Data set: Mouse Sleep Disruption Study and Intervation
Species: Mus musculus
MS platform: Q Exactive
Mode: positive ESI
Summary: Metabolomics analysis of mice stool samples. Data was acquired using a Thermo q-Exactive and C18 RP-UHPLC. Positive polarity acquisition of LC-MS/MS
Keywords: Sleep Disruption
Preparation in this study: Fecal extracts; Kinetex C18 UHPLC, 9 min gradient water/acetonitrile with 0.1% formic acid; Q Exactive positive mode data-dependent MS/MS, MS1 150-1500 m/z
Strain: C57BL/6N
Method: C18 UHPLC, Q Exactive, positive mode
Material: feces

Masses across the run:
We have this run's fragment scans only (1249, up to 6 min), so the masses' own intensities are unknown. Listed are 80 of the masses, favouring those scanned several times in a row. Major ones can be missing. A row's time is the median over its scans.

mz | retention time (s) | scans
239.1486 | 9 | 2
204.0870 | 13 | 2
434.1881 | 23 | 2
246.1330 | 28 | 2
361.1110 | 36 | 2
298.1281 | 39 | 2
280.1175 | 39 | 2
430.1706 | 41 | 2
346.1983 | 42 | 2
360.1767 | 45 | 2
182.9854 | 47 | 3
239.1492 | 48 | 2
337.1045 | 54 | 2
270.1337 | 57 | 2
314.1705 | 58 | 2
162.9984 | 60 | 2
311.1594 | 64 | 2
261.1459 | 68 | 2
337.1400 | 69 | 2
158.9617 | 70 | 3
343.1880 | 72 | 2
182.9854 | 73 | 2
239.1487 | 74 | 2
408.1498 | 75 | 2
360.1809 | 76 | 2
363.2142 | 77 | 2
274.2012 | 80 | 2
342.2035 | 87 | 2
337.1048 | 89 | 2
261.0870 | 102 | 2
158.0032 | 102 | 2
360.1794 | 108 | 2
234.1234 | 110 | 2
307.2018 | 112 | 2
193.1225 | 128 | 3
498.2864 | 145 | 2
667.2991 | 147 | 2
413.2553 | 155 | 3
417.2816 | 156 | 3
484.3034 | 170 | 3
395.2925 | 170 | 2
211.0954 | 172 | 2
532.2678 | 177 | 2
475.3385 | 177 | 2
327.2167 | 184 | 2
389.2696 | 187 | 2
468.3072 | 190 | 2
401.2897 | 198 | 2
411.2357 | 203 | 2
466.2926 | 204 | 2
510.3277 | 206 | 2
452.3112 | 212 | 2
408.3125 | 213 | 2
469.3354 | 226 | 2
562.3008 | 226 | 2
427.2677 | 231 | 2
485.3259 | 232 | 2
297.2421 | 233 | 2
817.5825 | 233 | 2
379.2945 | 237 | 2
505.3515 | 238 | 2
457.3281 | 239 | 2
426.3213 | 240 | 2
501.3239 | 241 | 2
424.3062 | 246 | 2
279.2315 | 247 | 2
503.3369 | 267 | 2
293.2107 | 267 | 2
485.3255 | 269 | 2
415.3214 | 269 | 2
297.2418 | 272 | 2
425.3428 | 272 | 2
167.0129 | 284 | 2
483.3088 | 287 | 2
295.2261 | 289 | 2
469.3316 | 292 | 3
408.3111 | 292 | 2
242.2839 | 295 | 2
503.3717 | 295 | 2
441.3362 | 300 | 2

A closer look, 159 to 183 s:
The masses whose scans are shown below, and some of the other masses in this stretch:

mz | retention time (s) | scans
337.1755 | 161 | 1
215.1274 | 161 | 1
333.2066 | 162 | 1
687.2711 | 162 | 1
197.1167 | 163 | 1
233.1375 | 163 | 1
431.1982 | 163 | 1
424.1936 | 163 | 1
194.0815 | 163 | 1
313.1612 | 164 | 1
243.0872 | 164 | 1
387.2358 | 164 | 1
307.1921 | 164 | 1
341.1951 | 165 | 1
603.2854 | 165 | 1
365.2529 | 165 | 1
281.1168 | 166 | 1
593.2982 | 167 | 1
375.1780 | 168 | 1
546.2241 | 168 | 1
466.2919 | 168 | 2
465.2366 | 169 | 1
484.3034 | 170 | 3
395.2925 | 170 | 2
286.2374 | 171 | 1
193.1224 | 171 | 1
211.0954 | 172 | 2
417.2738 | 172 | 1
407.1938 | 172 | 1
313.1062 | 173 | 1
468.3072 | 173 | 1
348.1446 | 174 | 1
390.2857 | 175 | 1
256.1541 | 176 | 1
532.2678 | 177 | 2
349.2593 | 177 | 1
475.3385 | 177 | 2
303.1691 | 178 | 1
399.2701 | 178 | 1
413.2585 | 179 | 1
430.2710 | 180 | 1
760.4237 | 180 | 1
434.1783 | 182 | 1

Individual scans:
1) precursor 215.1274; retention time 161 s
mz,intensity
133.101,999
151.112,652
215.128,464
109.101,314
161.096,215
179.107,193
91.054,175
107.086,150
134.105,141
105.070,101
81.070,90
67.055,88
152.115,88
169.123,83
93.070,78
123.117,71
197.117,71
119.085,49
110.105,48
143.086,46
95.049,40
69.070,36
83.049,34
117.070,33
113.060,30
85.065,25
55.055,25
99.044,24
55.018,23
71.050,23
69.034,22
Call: The ion is C11H19O4+. (p = 1.00).
Assigned peaks: 215.128 precursor | 197.117 C11H17O3+ (H2O lost) | 179.107 C11H15O2+ (2 H2O lost) | 169.123 C10H17O2+ (CH2O2 lost) | 161.096 C11H13O+ (3 H2O lost) | 151.112 C10H15O+ (CH2O2 + H2O lost) | 143.086 C11H11+ | 133.101 C10H13+ | 123.117 C9H15+ (C2H4O4 lost) | 119.085 C9H11+ | 109.101 C8H13+ (C3H6O4 lost) | 107.086 C8H11+ (C3H8O4 lost) | 105.070 C8H9+ | 93.070 C7H9+ (C4H10O4 lost) | 91.054 C7H7+ | 81.070 C6H9+ (C5H10O4 lost) | 67.055 C5H7+ (C6H12O4 lost)

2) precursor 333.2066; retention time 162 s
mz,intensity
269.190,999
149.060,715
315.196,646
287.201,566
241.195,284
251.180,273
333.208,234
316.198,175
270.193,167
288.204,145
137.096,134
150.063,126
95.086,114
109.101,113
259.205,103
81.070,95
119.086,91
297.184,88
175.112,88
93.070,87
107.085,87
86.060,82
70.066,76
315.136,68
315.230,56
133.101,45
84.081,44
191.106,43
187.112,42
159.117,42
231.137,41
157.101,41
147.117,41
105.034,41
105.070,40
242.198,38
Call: The ion is C20H29O4+. (p = 1.00).
Assigned peaks: 333.208 precursor | 315.196 C20H27O3+ (H2O lost) | 297.184 C20H25O2+ (2 H2O lost) | 287.201 C19H27O2+ (CH2O2 lost) | 269.190 C19H25O+ (CH2O2 + H2O lost) | 259.205 C18H27O+ (C2H2O3 lost) | 251.180 C19H23+ | 241.195 C18H25+ (C2H4O4 lost) | 231.137 C15H19O2+ (C5H10O2 lost) | 191.106 C12H15O2+ (C8H14O2 lost) | 187.112 C13H15O+ (C7H14O3 lost) | 175.112 C12H15O+ (C8H14O3 lost) | 159.117 C12H15+ (C8H14O4 lost) | 157.101 C12H13+ (C8H16O4 lost) | 149.060 C9H9O2+ (C11H20O2 lost) | 147.117 C11H15+ (C9H14O4 lost) | 137.096 C9H13O+ (C11H16O3 lost) | 133.101 C10H13+ | 119.086 C9H11+ | 109.101 C8H13+ | 107.085 C8H11+ | 105.070 C8H9+ | 105.034 C7H5O+ | 95.086 C7H11+ | 93.070 C7H9+ | 81.070 C6H9+

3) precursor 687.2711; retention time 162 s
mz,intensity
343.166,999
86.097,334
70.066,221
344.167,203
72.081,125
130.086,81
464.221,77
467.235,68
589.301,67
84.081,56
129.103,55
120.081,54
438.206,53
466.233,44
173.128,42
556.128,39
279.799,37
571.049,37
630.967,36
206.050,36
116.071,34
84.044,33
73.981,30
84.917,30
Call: By mass alone: 129.103 C6H13N2O+, 120.081 C8H10N+, 86.097 C5H12N+, 84.081 C5H10N+, 72.081 C4H10N+, 70.066 C4H8N+. Often a marker: 86.097 (leucine or isoleucine immonium), 70.066 (proline immonium); isomers are possible.

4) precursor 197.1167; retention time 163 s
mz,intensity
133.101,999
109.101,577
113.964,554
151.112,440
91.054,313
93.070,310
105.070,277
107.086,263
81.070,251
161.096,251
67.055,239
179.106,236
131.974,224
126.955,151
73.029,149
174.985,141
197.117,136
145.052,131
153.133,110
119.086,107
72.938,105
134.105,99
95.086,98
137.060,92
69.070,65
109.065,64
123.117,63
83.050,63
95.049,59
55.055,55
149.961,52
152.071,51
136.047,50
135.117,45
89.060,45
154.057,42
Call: The ion is C11H17O3+. (p = 0.96).
Assigned peaks: 197.117 precursor | 179.106 C11H15O2+ (H2O lost) | 161.096 C11H13O+ (2 H2O lost) | 151.112 C10H15O+ (CH2O2 lost) | 137.060 C8H9O2+ (C3H8O lost) | 135.117 C10H15+ (CH2O3 lost) | 133.101 C10H13+ (CH2O2 + H2O lost) | 123.117 C9H15+ (C2H2O3 lost) | 119.086 C9H11+ (C2H6O3 lost) | 109.101 C8H13+ (C3H4O3 lost) | 109.065 C7H9O+ (C4H8O2 lost) | 107.086 C8H11+ (C3H6O3 lost) | 105.070 C8H9+ (C3H8O3 lost) | 95.086 C7H11+ (C4H6O3 lost) | 95.049 C6H7O+ (C5H10O2 lost) | 93.070 C7H9+ (C4H8O3 lost) | 91.054 C7H7+ (C4H10O3 lost) | 83.050 C5H7O+ (C6H10O2 lost) | 81.070 C6H9+ (C5H8O3 lost) | 73.029 C3H5O2+ (C8H12O lost) | 69.070 C5H9+ (C6H8O3 lost) | 67.055 C5H7+ (C6H10O3 lost) | 55.055 C4H7+ (C7H10O3 lost)

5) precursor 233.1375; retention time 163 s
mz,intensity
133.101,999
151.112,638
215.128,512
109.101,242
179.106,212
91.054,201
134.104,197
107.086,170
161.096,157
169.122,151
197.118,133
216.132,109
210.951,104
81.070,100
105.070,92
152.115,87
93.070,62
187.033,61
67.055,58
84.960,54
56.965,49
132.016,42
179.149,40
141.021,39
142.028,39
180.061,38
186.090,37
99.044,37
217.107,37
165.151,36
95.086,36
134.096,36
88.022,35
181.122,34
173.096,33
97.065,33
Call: Ion C11H21O5+, likely [M+H]+ of C11H20O5; structure open. (p = 0.96).
Assigned peaks: 215.128 C11H19O4+ (H2O lost) | 197.118 C11H17O3+ (2 H2O lost) | 179.106 C11H15O2+ (3 H2O lost) | 169.122 C10H17O2+ (CH2O2 + H2O lost) | 161.096 C11H13O+ | 151.112 C10H15O+ | 133.101 C10H13+ | 109.101 C8H13+ (C3H8O5 lost) | 107.086 C8H11+ | 105.070 C8H9+ | 93.070 C7H9+ | 91.054 C7H7+ | 81.070 C6H9+ (C5H12O5 lost) | 67.055 C5H7+ (C6H14O5 lost)
Possible structures for C11H20O5 [M+H]+ (probability): 0.45 3-hydroxyundecanedioic acid, O=C(O)CCCCCCCC(O)CC(=O)O | 0.55 other

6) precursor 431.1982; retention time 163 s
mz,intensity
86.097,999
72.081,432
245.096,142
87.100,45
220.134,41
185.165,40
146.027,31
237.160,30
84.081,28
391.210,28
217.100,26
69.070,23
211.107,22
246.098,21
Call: By mass alone: 86.097 C5H12N+, 72.081 C4H10N+. Often a marker: 86.097 (leucine or isoleucine immonium); isomers are possible.

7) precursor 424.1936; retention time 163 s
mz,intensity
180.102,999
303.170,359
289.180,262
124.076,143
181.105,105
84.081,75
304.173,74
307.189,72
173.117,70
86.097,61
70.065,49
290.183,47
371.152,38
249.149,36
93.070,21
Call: By mass alone: 86.097 C5H12N+, 84.081 C5H10N+.

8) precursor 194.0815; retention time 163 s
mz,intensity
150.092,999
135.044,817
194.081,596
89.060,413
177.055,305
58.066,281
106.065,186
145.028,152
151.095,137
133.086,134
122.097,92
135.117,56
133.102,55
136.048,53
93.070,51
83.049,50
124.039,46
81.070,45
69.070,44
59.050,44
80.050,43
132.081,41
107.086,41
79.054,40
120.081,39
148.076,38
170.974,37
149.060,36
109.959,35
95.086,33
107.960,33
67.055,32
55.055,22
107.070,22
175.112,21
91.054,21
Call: Ion formula probably C10H12NO3+. (p = 0.54).
Assigned peaks: 194.081 precursor | 177.055 C10H9O3+ (NH3 lost) | 150.092 C9H12NO+ (CO2 lost) | 145.028 C9H5O2+ | 135.044 C8H7O2+ (C2H5NO lost) | 132.081 C9H10N+ (CH2O3 lost) | 124.039 C6H6NO2+ (C4H6O lost) | 122.097 C8H12N+ (C2O3 lost) | 107.086 C8H11+ (C2HNO3 lost) | 106.065 C7H8N+ (C3H4O3 lost) | 93.070 C7H9+ (C3H3NO3 lost) | 89.060 C4H9O2+ (C6H3NO lost) | 83.049 C5H7O+ (C5H5NO2 lost) | 81.070 C6H9+ (C4H3NO3 lost) | 80.050 C5H6N+ (C5H6O3 lost) | 79.054 C6H7+ (C4H5NO3 lost) | 69.070 C5H9+ (C5H3NO3 lost) | 59.050 C3H7O+ (C7H5NO2 lost) | 58.066 C3H8N+ (C7H4O3 lost)

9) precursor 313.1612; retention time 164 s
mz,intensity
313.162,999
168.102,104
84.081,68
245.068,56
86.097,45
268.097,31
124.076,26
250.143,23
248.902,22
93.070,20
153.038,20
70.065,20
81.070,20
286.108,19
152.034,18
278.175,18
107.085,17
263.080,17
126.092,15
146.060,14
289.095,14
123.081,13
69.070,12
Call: By mass alone: 107.085 C8H11+, 93.070 C7H9+, 86.097 C5H12N+, 84.081 C5H10N+, 81.070 C6H9+, 70.065 C4H8N+, 69.070 C5H9+. Often a marker: 86.097 (leucine or isoleucine immonium), 84.081 (lysine or pipecolate immonium), 70.065 (proline immonium); isomers are possible.

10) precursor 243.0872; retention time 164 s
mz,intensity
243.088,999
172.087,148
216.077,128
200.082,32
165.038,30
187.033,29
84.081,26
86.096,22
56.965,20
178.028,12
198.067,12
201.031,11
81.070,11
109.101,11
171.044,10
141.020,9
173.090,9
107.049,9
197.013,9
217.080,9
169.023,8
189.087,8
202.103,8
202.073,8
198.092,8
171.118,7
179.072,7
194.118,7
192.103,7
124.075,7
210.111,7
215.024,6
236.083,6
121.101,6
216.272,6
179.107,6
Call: Tentatively lumichrome, Cc1cc2nc3[nH]c(=O)[nH]c(=O)c3nc2cc1C (C12H10N4O2, [M+H]+). (p = 0.56). Likely class: Pteridines and derivatives.
Assigned peaks: 243.088 precursor | 216.077 C11H10N3O2+ (HCN lost) | 200.082 C11H10N3O+ (HNCO lost) | 198.067 C11H8N3O+ (CH3NO lost) | 172.087 C10H10N3+ (C2HNO2 lost) | 107.049 C7H7O+ (C5H4N4O lost)
Possible structures for C12H10N4O2 [M+H]+ (probability): 0.56 lumichrome, Cc1cc2nc3[nH]c(=O)[nH]c(=O)c3nc2cc1C | 0.03 9,10-dimethylbenzo[g]pteridine-2,4-dione, Cc1cccc2nc3c(=O)[nH]c(=O)nc-3n(C)c12 | 0.41 other

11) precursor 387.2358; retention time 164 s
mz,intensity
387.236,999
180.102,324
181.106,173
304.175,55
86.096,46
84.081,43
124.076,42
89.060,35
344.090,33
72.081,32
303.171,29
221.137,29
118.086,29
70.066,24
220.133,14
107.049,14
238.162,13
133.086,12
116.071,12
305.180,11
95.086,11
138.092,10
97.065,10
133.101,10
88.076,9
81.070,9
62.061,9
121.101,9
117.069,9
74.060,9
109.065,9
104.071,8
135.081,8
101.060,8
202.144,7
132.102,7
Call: By mass alone: 118.086 C5H12NO2+, 89.060 C4H9O2+, 86.096 C5H12N+, 84.081 C5H10N+, 72.081 C4H10N+, 70.066 C4H8N+.

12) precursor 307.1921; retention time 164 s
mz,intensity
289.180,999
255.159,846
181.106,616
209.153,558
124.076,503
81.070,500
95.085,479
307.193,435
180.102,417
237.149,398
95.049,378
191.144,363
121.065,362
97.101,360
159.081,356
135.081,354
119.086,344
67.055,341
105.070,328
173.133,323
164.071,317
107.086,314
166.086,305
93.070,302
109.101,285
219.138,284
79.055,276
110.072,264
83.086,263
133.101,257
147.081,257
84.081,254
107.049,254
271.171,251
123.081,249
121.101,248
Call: Mass differences fit 2 H2O to 271.171. By mass alone: 173.133 C13H17+, 133.101 C10H13+, 123.081 C8H11O+, 121.065 C8H9O+, 119.086 C9H11+, 109.101 C8H13+, 107.086 C8H11+, 107.049 C7H7O+, 105.070 C8H9+, 97.101 C7H13+, 95.085 C7H11+, 93.070 C7H9+, 84.081 C5H10N+, 83.086 C6H11+, 81.070 C6H9+, 79.055 C6H7+, 67.055 C5H7+. Often a marker: 84.081 (lysine or pipecolate immonium); isomers are possible.

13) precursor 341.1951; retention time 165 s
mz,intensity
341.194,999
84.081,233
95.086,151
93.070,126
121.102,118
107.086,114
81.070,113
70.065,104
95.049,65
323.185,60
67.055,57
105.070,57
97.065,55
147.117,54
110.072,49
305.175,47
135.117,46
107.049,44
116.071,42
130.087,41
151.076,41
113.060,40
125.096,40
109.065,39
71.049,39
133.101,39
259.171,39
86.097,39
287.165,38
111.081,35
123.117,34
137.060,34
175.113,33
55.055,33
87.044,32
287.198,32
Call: Mass differences fit H2O to 323.185, 2 H2O to 305.175, 3 H2O to 287.165. By mass alone: 147.117 C11H15+, 135.117 C10H15+, 133.101 C10H13+, 130.087 C6H12NO2+, 123.117 C9H15+, 116.071 C5H10NO2+, 111.081 C7H11O+, 107.086 C8H11+, 105.070 C8H9+, 95.086 C7H11+, 95.049 C6H7O+, 93.070 C7H9+, 87.044 C4H7O2+, 86.097 C5H12N+, 84.081 C5H10N+, 81.070 C6H9+, 71.049 C4H7O+, 70.065 C4H8N+, 67.055 C5H7+, 55.055 C4H7+. Often a marker: 86.097 (leucine or isoleucine immonium), 84.081 (lysine or pipecolate immonium), 70.065 (proline immonium); isomers are possible.

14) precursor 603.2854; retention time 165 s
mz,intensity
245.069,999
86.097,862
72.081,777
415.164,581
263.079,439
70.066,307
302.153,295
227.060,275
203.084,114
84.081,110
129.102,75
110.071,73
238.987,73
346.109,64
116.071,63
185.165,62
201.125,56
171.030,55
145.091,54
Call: By mass alone: 116.071 C5H10NO2+, 86.097 C5H12N+, 84.081 C5H10N+, 72.081 C4H10N+, 70.066 C4H8N+. Often a marker: 86.097 (leucine or isoleucine immonium), 70.066 (proline immonium); isomers are possible.

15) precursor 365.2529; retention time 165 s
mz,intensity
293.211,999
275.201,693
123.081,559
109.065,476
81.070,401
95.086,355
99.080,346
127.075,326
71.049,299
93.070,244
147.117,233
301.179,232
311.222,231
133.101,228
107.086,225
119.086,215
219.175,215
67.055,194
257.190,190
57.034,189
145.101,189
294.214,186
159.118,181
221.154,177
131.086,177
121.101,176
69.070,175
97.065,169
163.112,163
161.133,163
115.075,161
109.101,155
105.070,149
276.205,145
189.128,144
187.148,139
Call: Ion C18H37O7+, likely [M+H]+ of C18H36O7; structure open. (p = 0.73).
Assigned peaks: 311.222 C18H31O4+ (3 H2O lost) | 293.211 C18H29O3+ | 275.201 C18H27O2+ | 219.175 C15H23O+ | 189.128 C13H17O+ | 187.148 C14H19+ | 163.112 C11H15O+ | 161.133 C12H17+ | 159.118 C12H15+ | 147.117 C11H15+ | 145.101 C11H13+ | 133.101 C10H13+ | 131.086 C10H11+ | 127.075 C7H11O2+ | 123.081 C8H11O+ | 119.086 C9H11+ | 115.075 C6H11O2+ | 109.101 C8H13+ | 109.065 C7H9O+ | 107.086 C8H11+ | 105.070 C8H9+ | 99.080 C6H11O+ | 97.065 C6H9O+ | 95.086 C7H11+ | 93.070 C7H9+ | 81.070 C6H9+ | 71.049 C4H7O+ | 69.070 C5H9+ | 67.055 C5H7+ | 57.034 C3H5O+

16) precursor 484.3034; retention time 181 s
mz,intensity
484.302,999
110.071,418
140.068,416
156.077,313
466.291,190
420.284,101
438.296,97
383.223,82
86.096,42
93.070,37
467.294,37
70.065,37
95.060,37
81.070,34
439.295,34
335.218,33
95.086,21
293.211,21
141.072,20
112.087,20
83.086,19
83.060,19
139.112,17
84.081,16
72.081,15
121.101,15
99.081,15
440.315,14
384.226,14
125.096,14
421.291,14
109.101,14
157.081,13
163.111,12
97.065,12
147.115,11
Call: Ion formula probably C24H42N3O7+. This scan alone may not settle the call. (p = 0.70).
Assigned peaks: 484.302 precursor | 466.291 C24H40N3O6+ (H2O lost) | 438.296 C23H40N3O5+ (CH2O2 lost) | 420.284 C23H38N3O4+ (CH2O2 + H2O lost) | 335.218 C15H31N2O6+ (C9H11NO lost) | 293.211 C18H29O3+ (C6H13N3O4 lost) | 156.077 C6H10N3O2+ | 139.112 C9H15O+ | 112.087 C5H10N3+ | 110.071 C5H8N3+ | 95.086 C7H11+ | 95.060 C5H7N2+ | 93.070 C7H9+ | 86.096 C5H12N+ | 83.086 C6H11+ | 83.060 C4H7N2+ | 81.070 C6H9+ | 70.065 C4H8N+

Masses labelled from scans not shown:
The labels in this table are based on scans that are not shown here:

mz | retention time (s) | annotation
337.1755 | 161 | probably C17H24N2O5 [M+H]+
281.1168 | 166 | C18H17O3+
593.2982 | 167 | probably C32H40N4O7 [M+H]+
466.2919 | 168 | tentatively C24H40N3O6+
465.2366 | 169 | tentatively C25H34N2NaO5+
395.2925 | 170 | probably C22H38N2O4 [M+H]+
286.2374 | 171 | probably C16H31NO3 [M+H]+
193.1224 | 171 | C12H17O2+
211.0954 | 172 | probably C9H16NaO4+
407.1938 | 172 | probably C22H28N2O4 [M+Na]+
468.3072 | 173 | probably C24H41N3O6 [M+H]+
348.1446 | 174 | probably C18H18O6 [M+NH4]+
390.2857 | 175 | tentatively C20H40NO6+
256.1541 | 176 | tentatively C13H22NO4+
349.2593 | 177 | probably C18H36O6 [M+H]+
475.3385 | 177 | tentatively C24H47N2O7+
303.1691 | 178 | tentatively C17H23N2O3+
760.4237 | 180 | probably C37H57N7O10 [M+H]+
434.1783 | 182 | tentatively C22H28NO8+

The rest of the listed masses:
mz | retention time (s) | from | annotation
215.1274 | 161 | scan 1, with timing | probably [M+H-H2O]+ of the molecule that gives 233.1375 (C11H20O5)
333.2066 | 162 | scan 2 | C20H29O4+
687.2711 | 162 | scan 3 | no label
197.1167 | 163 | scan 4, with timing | probably [M+H-2H2O]+ of the molecule that gives 233.1375 (C11H20O5)
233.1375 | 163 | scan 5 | probably C11H20O5 [M+H]+
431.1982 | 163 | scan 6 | no label
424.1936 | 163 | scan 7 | no label
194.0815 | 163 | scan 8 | tentatively C10H12NO3+
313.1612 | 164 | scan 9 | no label
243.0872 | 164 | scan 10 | tentatively lumichrome, C12H10N4O2 [M+H]+
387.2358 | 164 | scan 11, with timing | probably [M+Na]+ of the molecule that gives 365.2529 (C18H36O7)
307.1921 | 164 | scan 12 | no label
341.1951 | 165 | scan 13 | no label
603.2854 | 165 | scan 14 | no label
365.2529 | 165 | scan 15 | probably C18H36O7 [M+H]+
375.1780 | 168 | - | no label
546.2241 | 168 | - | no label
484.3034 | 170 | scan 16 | tentatively C24H42N3O7+
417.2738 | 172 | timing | probably [M+Na]+ of the molecule that gives 395.2925 (C22H38N2O4)
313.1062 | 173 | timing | probably [M+H-H2O]+ of the molecule that gives 348.1446 (C18H18O6)
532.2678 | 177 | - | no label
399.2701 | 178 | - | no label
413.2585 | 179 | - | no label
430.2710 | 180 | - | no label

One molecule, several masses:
- At 163 s, 3 masses probably come from one molecule, C11H20O5: 233.1375 [M+H]+, 215.1274 [M+H-H2O]+ and 197.1167 [M+H-2H2O]+.
- At 165 s, 2 masses probably come from one molecule, C18H36O7: 365.2529 [M+H]+ and 387.2358 [M+Na]+.
- At 170 s, 2 masses probably come from one molecule, C22H38N2O4: 395.2925 [M+H]+ and 417.2738 [M+Na]+.
- At 174 s, 2 masses probably come from one molecule, C18H18O6: 348.1446 [M+NH4]+ and 313.1062 [M+H-H2O]+.